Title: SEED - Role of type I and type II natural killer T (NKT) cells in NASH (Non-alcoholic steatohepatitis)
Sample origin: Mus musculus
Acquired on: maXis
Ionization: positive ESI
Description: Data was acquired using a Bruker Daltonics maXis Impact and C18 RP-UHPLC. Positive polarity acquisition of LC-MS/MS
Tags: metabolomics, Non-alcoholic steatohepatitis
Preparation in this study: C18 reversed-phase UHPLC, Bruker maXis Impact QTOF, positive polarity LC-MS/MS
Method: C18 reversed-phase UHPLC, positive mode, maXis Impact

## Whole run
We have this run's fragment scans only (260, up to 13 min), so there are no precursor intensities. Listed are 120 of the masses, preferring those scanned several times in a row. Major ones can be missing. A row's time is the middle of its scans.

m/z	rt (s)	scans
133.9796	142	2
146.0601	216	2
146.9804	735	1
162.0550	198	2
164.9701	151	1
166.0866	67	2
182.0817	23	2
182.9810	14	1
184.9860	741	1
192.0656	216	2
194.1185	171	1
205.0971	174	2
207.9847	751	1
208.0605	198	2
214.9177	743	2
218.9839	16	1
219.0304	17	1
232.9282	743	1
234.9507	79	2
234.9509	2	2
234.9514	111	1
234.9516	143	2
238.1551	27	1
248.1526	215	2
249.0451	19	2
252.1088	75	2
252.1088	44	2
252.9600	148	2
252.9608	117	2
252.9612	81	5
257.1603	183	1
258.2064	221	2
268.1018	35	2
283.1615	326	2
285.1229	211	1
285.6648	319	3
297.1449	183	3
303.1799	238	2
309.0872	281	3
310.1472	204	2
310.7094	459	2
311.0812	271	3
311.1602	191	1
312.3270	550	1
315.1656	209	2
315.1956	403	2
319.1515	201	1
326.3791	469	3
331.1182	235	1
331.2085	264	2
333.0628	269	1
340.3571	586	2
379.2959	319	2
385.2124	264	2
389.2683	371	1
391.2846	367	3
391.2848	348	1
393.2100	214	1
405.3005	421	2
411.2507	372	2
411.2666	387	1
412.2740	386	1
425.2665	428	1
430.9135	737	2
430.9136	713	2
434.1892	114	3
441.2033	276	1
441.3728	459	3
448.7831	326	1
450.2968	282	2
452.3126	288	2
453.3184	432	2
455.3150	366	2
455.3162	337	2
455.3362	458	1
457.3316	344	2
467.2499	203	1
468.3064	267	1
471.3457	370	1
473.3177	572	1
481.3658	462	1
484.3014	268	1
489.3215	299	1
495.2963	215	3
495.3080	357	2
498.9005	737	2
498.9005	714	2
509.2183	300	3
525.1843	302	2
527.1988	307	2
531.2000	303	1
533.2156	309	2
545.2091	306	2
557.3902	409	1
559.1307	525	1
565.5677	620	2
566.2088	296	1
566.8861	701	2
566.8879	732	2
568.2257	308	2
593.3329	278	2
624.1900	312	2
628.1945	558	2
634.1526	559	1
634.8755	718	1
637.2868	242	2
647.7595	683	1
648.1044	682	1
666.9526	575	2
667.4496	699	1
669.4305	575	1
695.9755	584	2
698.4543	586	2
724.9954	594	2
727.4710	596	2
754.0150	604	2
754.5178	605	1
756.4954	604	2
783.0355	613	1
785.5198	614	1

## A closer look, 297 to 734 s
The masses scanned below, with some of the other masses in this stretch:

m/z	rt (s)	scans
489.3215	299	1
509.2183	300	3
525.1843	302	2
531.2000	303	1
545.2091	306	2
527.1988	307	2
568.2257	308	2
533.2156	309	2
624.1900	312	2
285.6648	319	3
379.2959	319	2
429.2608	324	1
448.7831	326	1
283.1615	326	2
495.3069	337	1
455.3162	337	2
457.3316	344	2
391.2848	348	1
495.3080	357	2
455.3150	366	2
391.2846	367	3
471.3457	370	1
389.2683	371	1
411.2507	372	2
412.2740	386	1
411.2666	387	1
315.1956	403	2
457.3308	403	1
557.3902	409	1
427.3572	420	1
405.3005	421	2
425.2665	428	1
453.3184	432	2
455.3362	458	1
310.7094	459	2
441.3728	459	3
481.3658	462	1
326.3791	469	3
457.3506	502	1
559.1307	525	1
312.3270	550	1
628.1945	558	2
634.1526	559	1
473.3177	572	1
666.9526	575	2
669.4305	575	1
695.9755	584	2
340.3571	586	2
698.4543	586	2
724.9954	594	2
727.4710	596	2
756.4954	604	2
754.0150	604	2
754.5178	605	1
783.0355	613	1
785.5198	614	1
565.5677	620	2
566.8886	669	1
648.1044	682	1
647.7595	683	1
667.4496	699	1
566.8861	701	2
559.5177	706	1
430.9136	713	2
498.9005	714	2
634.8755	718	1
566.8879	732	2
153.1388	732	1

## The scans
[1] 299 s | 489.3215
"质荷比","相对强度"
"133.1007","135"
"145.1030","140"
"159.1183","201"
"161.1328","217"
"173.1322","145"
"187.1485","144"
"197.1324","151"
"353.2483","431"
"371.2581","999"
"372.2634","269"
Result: Composition C29H45O6+; not identified further. This scan alone may not settle the call.
Peak assignments:
  371.2581 C24H35O3+
  353.2483 C24H33O2+
  197.1324 C15H17+
  187.1485 C14H19+
  173.1322 C13H17+
  161.1328 C12H17+
  133.1007 C10H13+
Possible structures for C29H44O6 [M+H]+ (probability):
  17% CC1(C)CCC2(C(=O)O)CCC3=C(CCC4C3(C)CCC3C4(C)CC(O)C(O)C3(C)C(=O)O)C2C1
  83% none of these

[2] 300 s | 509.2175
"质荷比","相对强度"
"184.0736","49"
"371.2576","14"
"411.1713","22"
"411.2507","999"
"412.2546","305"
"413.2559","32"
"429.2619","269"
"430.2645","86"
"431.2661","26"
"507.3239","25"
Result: Ion C24H38NaO8S+, likely [M+Na]+ of C24H38O8S; structure open. Class: Steroids and steroid derivatives.
Peak assignments:
  429.2619 C24H38NaO5+
  411.2507 C24H36NaO4+
Possible structures for C24H38O8S [M+Na]+ (probability):
  13% CC(CCC(=O)O)C1CCC2C3C(O)CC4CC(OS(=O)(=O)O)CCC4(C)C3CC(=O)C12C (in silico)
  13% CC(CCC(=O)O)C1CCC2C3C(OS(=O)(=O)O)CC4CC(=O)CCC4(C)C3CC(O)C12C
  3% CC(CCC(=O)O)C1CCC2C3C(=O)CC4CC(O)CCC4(C)C3CC(OS(=O)(=O)O)C12C (in silico)
  71% none of these

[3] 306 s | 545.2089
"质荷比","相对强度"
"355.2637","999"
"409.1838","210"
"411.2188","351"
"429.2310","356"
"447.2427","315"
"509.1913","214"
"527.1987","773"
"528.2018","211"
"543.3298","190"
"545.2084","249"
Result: Precursor loses H2O to 527.1987. Formula: undetermined. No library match.

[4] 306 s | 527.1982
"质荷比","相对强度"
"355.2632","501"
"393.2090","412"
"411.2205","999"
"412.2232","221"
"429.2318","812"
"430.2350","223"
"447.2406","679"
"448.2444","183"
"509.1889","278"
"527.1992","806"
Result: Precursor loses H2O to 509.1889, SO3 to 447.2406. Formula: undetermined. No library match.

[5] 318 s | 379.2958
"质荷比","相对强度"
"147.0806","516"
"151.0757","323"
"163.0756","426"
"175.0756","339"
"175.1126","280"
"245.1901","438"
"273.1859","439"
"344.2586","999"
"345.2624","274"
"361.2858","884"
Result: Ion C22H39N2O3+, likely [M+H]+ of C22H38N2O3; structure open.
Peak assignments:
  361.2858 C22H37N2O2+
  344.2586 C22H34NO2+
  245.1901 C17H25O+
  175.1126 C12H15O+
  175.0756 C11H11O2+
  163.0756 C10H11O2+
  151.0757 C9H11O2+
  147.0806 C10H11O+

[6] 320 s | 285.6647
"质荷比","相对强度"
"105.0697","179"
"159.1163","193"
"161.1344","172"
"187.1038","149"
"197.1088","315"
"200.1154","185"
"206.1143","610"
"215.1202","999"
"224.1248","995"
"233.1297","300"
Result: Formula: undetermined. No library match.

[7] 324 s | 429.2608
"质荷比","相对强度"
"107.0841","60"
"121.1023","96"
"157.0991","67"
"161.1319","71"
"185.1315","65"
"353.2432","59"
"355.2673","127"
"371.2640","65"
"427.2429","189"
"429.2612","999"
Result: Best ion formula, uncertain: C24H38NaO5+.

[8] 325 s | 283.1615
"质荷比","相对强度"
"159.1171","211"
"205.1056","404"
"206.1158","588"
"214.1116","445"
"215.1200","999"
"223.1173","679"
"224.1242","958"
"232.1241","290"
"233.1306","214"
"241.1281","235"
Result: Formula: undetermined. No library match.

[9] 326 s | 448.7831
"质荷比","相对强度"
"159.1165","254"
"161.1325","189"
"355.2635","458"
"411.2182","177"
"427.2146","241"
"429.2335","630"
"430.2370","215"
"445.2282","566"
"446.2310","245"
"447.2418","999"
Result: By mass alone: 161.1325 C12H17+, 159.1165 C12H15+. Formula: undetermined. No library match.

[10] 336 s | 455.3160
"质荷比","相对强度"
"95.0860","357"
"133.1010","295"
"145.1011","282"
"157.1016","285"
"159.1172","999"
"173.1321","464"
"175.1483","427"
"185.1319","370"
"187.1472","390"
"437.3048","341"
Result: Composition C29H43O4+; not identified further.
Peak assignments:
  437.3048 C29H41O3+
  185.1319 C14H17+
  175.1483 C13H19+
  173.1321 C13H17+
  159.1172 C12H15+
  157.1016 C12H13+
  145.1011 C11H13+
  133.1010 C10H13+
  95.0860 C7H11+

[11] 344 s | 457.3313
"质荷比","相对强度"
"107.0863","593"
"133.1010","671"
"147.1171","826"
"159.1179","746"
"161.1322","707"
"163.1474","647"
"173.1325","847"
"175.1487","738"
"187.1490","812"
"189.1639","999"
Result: Ion C29H45O4+, likely [M+H]+ of C29H44O4; structure open.
Peak assignments:
  189.1639 C14H21+
  187.1490 C14H19+
  175.1487 C13H19+
  173.1325 C13H17+
  163.1474 C12H19+
  161.1322 C12H17+
  159.1179 C12H15+
  147.1171 C11H15+
  133.1010 C10H13+
  107.0863 C8H11+
Possible structures for C29H44O4 [M+H]+ (probability):
  17% 30-Norhederagenin, C=C1CCC2(C(=O)O)CCC3(C)C(=CCC4C5(C)CCC(O)C(C)(CO)C5CCC43C)C2C1
  83% none of these

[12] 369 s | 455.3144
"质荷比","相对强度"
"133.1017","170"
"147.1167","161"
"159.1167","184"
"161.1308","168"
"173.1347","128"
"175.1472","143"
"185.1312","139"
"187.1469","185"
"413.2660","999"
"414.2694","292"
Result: Best ion formula, uncertain: C29H43O4+. This scan alone may not settle the call.

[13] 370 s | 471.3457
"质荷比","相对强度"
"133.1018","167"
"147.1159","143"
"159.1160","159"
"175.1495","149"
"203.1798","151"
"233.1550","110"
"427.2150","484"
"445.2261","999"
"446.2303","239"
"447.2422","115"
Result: Best ion formula, uncertain: C30H47O4+. This spectrum alone may not be enough to confirm it. Much of the strong signal is not assigned to this ion.

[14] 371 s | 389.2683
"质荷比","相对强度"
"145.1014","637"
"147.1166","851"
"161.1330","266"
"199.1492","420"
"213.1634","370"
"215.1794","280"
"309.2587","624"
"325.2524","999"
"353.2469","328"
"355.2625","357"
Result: Composition C24H37O4+; not identified further.
Peak assignments:
  353.2469 C24H33O2+
  325.2524 C23H33O+
  309.2587 C23H33+
  215.1794 C16H23+
  213.1634 C16H21+
  199.1492 C15H19+
  161.1330 C12H17+
  147.1166 C11H15+
  145.1014 C11H13+

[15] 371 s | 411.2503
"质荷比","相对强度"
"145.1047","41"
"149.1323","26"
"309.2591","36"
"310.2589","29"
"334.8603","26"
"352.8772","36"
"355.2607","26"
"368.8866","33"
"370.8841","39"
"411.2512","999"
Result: Composition C24H36NaO4+; not identified further. This scan alone may not settle the call.

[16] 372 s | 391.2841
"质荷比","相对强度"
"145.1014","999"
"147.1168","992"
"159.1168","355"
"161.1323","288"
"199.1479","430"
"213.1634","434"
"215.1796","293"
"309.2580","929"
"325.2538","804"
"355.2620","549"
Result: C24H38O4, [M+H]+: 12-Ketolithocholic acid or an isomer (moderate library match). CC(CCC(=O)O)C1CCC2C3CCC4CC(O)CCC4(C)C3CC(=O)C12C. (Steroids and steroid derivatives).
Peak assignments:
  355.2620 C24H35O2+
  309.2580 C23H33+
  215.1796 C16H23+
  213.1634 C16H21+
  199.1479 C15H19+
  161.1323 C12H17+
  159.1168 C12H15+
  147.1168 C11H15+
  145.1014 C11H13+

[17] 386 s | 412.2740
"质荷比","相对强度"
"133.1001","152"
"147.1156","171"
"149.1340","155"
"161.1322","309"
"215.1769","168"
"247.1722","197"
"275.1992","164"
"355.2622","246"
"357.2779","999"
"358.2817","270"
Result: By mass alone: 161.1322 C12H17+. Formula: undetermined. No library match.

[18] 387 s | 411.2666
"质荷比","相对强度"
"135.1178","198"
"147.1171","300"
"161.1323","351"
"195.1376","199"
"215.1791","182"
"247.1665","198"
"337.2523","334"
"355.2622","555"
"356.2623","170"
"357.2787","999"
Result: By mass alone: 161.1323 C12H17+, 147.1171 C11H15+, 135.1178 C10H15+. Formula: undetermined. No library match.

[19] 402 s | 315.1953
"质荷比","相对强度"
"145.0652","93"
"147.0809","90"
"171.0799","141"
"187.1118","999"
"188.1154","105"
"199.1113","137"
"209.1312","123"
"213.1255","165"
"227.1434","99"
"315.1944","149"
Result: Level 2: 1,4a-dimethyl-9-oxo-7-propan-2-yl-3,4,10,10a-tetrahydro-2H-phenanthrene-1-carboxylic acid | C20H26O3 | [M+H]+ | CC(C)c1ccc2c(c1)C(=O)CC1C(C)(C(=O)O)CCCC21C. Compound class: Lipids and lipid-like molecules / Prenol lipids.
Peak assignments:
  315.1944 C20H27O3+ (precursor)
  227.1434 C16H19O+
  199.1113 C14H15O+
  187.1118 C13H15O+
  171.0799 C12H11O+
  147.0809 C10H11O+
  145.0652 C10H9O+

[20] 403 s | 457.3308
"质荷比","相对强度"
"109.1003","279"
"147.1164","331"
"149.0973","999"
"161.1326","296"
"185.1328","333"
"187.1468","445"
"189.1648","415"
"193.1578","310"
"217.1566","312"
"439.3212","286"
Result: Ion C29H45O4+, likely [M+H]+ of C29H44O4; structure open.

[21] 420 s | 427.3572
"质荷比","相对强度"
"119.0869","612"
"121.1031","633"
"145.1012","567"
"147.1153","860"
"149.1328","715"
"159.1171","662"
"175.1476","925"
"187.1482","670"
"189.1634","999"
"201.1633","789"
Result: Composition C29H47O2+; not identified further.
Peak assignments:
  201.1633 C15H21+
  189.1634 C14H21+
  187.1482 C14H19+
  175.1476 C13H19+
  159.1171 C12H15+
  149.1328 C11H17+
  145.1012 C11H13+

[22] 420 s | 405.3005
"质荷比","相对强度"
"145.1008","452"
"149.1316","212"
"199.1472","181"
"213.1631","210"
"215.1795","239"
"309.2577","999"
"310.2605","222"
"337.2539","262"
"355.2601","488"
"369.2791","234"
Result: Putatively methyl (3alpha)-3-hydroxy-12-oxocholan-24-oate (C25H40O4, [M+H]+): COC(=O)CCC(C)C1CCC2C3CCC4CC(O)CCC4(C)C3CC(=O)C12C.
Peak assignments:
  369.2791 C25H37O2+
  337.2539 C24H33O+
  309.2577 C23H33+
  215.1795 C16H23+
  213.1631 C16H21+
  199.1472 C15H19+
  145.1008 C11H13+

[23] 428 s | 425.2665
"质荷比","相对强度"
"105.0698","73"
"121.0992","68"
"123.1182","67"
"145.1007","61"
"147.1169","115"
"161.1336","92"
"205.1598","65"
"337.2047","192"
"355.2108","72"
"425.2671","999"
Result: Best ion formula, uncertain: C25H38NaO4+. This scan alone may not settle the call.
Peak assignments:
  425.2671 C25H38NaO4+ (precursor)
  205.1598 C14H21O+
  161.1336 C12H17+
  147.1169 C11H15+
  145.1007 C11H13+
  105.0698 C8H9+

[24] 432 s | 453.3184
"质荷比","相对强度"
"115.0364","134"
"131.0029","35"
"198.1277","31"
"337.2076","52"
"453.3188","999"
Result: Best ion formula, uncertain: C24H46NaO6+.
Peak assignments:
  453.3188 C24H46NaO6+ (precursor)
  115.0364 C3H8NaO3+

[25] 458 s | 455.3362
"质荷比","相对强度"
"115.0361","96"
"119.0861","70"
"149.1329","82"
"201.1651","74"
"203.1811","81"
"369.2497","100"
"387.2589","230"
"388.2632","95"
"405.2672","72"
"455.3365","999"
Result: Best ion formula, uncertain: C24H48NaO6+. This scan alone may not settle the call.

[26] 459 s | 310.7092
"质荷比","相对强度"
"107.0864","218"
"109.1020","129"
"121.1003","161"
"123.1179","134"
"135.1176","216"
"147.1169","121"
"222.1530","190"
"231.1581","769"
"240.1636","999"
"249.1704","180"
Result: By mass alone: 109.1020 C8H13+, 107.0864 C8H11+. Formula: undetermined. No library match.

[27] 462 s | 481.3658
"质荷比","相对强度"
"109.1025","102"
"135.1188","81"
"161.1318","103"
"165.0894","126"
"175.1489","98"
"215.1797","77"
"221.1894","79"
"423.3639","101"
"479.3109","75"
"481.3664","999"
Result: Ion C30H50NaO3+, likely [M+Na]+ of C30H50O3; structure open. This scan alone may not settle the call.
Peak assignments:
  481.3664 C30H50NaO3+ (precursor)
  423.3639 C30H47O+
  221.1894 C15H25O+
  215.1797 C16H23+
  175.1489 C13H19+
  165.0894 C8H14NaO2+
  161.1318 C12H17+

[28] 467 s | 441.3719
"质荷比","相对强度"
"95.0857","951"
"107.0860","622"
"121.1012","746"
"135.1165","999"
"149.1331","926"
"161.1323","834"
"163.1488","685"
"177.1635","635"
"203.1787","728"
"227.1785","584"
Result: Putatively Soyaspongenol C (C30H48O2, [M+H]+): CC1(C)C=CC2(C)CCC3(C)C(=CCC4C5(C)CCC(O)C(C)(CO)C5CCC43C)C2C1.
Peak assignments:
  227.1785 C17H23+
  203.1787 C15H23+
  177.1635 C13H21+
  163.1488 C12H19+
  161.1323 C12H17+
  149.1331 C11H17+
  135.1165 C10H15+
  121.1012 C9H13+
  107.0860 C8H11+
  95.0857 C7H11+

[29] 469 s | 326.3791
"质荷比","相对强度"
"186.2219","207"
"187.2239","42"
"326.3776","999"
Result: Didecyl-dimethylammonium, CCCCCCCCCC[N+](C)(C)CCCCCCCCCC or a close isomer (C22H48N, [M]+). Class: Organonitrogen compounds.
Peak assignments:
  326.3776 C22H48N+ (precursor)
  186.2219 C12H28N+

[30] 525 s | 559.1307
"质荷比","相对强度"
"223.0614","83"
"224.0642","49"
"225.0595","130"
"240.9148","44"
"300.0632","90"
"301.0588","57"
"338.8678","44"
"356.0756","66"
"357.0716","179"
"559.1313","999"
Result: Likely siloxane background ion. This scan alone may not settle the call.

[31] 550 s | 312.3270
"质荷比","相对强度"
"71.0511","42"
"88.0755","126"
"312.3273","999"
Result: Ion C20H42NO+, likely [M+H]+ of C20H41NO; structure open.
Peak assignments:
  312.3273 C20H42NO+ (precursor)
  88.0755 C4H10NO+
Possible structures for C20H41NO [M+H]+ (probability):
  46% N-hexadecylbutanamide, CCCCCCCCCCCCCCCCNC(=O)CCC
  54% none of these

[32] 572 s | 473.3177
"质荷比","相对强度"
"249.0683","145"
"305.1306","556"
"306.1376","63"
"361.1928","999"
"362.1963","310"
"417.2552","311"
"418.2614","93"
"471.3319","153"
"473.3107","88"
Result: Ion C29H46O3P+, likely [M+H]+ of C29H45O3P; structure open. Class: Benzene and substituted derivatives.
Peak assignments:
  417.2552 C25H38O3P+
  361.1928 C21H30O3P+
  305.1306 C17H22O3P+
  249.0683 C13H14O3P+
Possible structures for C29H45O3P [M+H]+ (probability):
  25% CC(C)(C)c1ccc(OP(C)(=O)Oc2ccc(C(C)(C)C)cc2C(C)(C)C)c(C(C)(C)C)c1
  14% bis(2,4-ditert-butylphenyl) methyl phosphite, COP(Oc1ccc(C(C)(C)C)cc1C(C)(C)C)Oc1ccc(C(C)(C)C)cc1C(C)(C)C
  11% Cc1cc(C(C)(C)C)c(OP(O)Oc2ccc(C(C)(C)C)cc2C(C)(C)C)c(C(C)(C)C)c1
  50% none of these

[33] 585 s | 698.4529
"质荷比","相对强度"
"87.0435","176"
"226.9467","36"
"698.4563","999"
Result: Likely siloxane background ion. This scan alone may not settle the call.

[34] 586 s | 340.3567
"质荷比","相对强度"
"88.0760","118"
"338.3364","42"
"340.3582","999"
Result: Ion C22H46NO+, likely [M+H]+ of C22H45NO; structure open.
Peak assignments:
  340.3582 C22H46NO+ (precursor)
  88.0760 C4H10NO+
Possible structures for C22H45NO [M+H]+ (probability):
  15% 4-octadecylmorpholine, CCCCCCCCCCCCCCCCCCN1CCOCC1
  4% N-octadecylbutanamide, CCCCCCCCCCCCCCCCCCNC(=O)CCC
  81% none of these

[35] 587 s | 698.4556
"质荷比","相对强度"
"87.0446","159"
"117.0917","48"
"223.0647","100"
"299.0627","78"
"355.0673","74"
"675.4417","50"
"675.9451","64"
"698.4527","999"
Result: Likely siloxane background ion.

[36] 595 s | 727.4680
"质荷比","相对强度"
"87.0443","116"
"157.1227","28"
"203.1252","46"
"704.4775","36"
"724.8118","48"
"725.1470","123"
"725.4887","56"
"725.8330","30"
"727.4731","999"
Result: By mass alone: 157.1227 C9H17O2+, 87.0443 C4H7O2+. Formula: undetermined. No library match.

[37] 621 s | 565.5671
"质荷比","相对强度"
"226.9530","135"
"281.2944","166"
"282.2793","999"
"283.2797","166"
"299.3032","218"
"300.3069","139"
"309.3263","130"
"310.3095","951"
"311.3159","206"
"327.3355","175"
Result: [M+H]+ of C36H72N2O2; probably N-[2-(hexadecanoylamino)ethyl]octadecanamide, CCCCCCCCCCCCCCCCCC(=O)NCCNC(=O)CCCCCCCCCCCCCCC or a near isomer.
Peak assignments:
  327.3355 C20H43N2O+
  310.3095 C20H40NO+
  309.3263 C20H41N2+
  282.2793 C18H36NO+
  281.2944 C18H37N2+

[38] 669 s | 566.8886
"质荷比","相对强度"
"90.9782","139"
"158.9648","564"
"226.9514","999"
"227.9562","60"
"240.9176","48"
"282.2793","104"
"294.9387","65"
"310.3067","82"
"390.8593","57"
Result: Likely salt cluster ion.

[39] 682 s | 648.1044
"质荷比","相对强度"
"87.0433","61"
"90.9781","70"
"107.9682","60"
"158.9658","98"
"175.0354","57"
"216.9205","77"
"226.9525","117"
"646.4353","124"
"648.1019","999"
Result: Likely inorganic or metal-containing ion. This scan alone may not settle the call.

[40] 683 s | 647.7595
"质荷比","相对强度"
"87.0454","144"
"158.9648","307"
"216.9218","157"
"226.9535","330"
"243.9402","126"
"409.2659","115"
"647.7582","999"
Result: Likely inorganic or metal-containing ion.

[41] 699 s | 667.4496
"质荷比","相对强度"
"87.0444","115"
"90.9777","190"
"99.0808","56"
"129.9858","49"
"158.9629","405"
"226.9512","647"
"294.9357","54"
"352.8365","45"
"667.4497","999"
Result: By mass alone: 99.0808 C6H11O+, 87.0444 C4H7O2+. Formula: undetermined. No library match.

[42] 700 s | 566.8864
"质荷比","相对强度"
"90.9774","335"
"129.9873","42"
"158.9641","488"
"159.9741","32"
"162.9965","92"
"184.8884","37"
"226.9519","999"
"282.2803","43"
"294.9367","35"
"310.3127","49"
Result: Likely salt cluster ion.

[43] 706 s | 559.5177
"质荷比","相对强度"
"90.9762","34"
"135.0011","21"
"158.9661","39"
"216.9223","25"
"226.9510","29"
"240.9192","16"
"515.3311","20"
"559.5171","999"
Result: Likely inorganic or metal-containing ion.

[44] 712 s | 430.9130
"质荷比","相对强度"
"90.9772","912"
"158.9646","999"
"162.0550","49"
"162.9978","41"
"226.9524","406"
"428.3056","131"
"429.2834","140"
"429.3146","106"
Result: Likely salt cluster ion.

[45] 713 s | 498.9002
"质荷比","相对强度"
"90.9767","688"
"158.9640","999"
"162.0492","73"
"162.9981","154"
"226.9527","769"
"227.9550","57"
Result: Likely salt cluster ion.

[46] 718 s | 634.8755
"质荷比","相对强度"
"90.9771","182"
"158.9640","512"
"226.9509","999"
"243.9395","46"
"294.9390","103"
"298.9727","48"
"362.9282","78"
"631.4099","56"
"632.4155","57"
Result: Likely salt cluster ion.

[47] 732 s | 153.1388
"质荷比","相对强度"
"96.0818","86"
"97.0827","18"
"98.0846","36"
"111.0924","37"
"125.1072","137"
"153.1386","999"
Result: Composition C9H17N2+; not identified further. Class: Azepanes.
Peak assignments:
  153.1386 C9H17N2+ (precursor)
  125.1072 C7H13N2+
  111.0924 C6H11N2+
  96.0818 C6H10N+

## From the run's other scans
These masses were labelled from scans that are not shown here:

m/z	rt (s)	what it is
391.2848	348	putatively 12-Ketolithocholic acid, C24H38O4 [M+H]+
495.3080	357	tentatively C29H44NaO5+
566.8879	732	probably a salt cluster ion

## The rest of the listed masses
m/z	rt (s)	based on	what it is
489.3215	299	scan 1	probably C29H45O6+
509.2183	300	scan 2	probably C24H38O8S [M+Na]+
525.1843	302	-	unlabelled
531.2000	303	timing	probably [M+2Na-H]+ of the molecule that gives 509.2183 (C24H38O8S)
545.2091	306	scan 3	unlabelled
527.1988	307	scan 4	unlabelled
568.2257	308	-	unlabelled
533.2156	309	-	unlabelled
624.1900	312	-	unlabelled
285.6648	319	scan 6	unlabelled
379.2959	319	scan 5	probably C22H38N2O3 [M+H]+
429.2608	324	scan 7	tentatively C24H38NaO5+
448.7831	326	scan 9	unlabelled
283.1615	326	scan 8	unlabelled
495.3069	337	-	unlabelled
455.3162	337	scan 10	C29H43O4+
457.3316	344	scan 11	probably C29H44O4 [M+H]+
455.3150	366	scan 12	tentatively C29H43O4+
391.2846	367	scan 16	tentatively 12-Ketolithocholic acid or an isomer, C24H38O4 [M+H]+
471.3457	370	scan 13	tentatively C30H47O4+ (the spectrum may be mixed)
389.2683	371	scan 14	C24H37O4+
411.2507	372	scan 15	probably C24H36NaO4+
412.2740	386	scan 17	unlabelled
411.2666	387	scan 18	unlabelled
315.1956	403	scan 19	putatively 1,4a-dimethyl-9-oxo-7-propan-2-yl-3,4,10,10a-tetrahydro-2H-phenanthrene-1-carboxylic acid, C20H26O3 [M+H]+
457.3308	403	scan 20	probably C29H44O4 [M+H]+
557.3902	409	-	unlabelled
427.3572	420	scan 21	C29H47O2+
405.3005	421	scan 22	putatively methyl (3alpha)-3-hydroxy-12-oxocholan-24-oate, C25H40O4 [M+H]+
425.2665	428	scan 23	tentatively C25H38NaO4+
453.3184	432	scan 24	tentatively C24H46NaO6+
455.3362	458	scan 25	tentatively C24H48NaO6+
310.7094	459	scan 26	unlabelled
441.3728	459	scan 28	putatively Soyaspongenol C, C30H48O2 [M+H]+
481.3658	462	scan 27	probably C30H50O3 [M+Na]+
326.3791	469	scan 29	Didecyl-dimethylammonium or an isomer, C22H48N [M]+, usually a lab contaminant
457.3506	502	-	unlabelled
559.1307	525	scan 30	probably a siloxane background ion
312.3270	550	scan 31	probably C20H41NO [M+H]+
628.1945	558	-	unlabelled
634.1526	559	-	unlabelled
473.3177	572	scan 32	probably C29H45O3P [M+H]+
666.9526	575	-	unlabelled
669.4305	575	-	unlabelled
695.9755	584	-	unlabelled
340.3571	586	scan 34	probably C22H45NO [M+H]+
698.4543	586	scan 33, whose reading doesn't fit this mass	unlabelled
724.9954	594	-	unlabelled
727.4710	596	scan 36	unlabelled
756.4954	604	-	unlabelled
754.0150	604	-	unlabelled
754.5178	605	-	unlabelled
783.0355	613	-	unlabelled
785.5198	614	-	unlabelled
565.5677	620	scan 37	likely N-[2-(hexadecanoylamino)ethyl]octadecanamide or an isomer, C36H72N2O2 [M+H]+, usually a lab contaminant
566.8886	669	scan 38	probably a salt cluster ion
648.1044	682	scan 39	probably an inorganic or metal-containing ion
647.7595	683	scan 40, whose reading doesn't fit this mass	unlabelled
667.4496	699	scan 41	unlabelled
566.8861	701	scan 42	probably a salt cluster ion
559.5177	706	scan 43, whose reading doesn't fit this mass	unlabelled
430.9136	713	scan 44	probably a salt cluster ion
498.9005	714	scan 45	probably a salt cluster ion
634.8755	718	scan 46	probably a salt cluster ion
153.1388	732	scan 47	C9H17N2+

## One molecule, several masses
- At 300 s, 2 masses probably come from one molecule, C24H38O8S: 509.2183 [M+Na]+ and 531.2000 [M+2Na-H]+.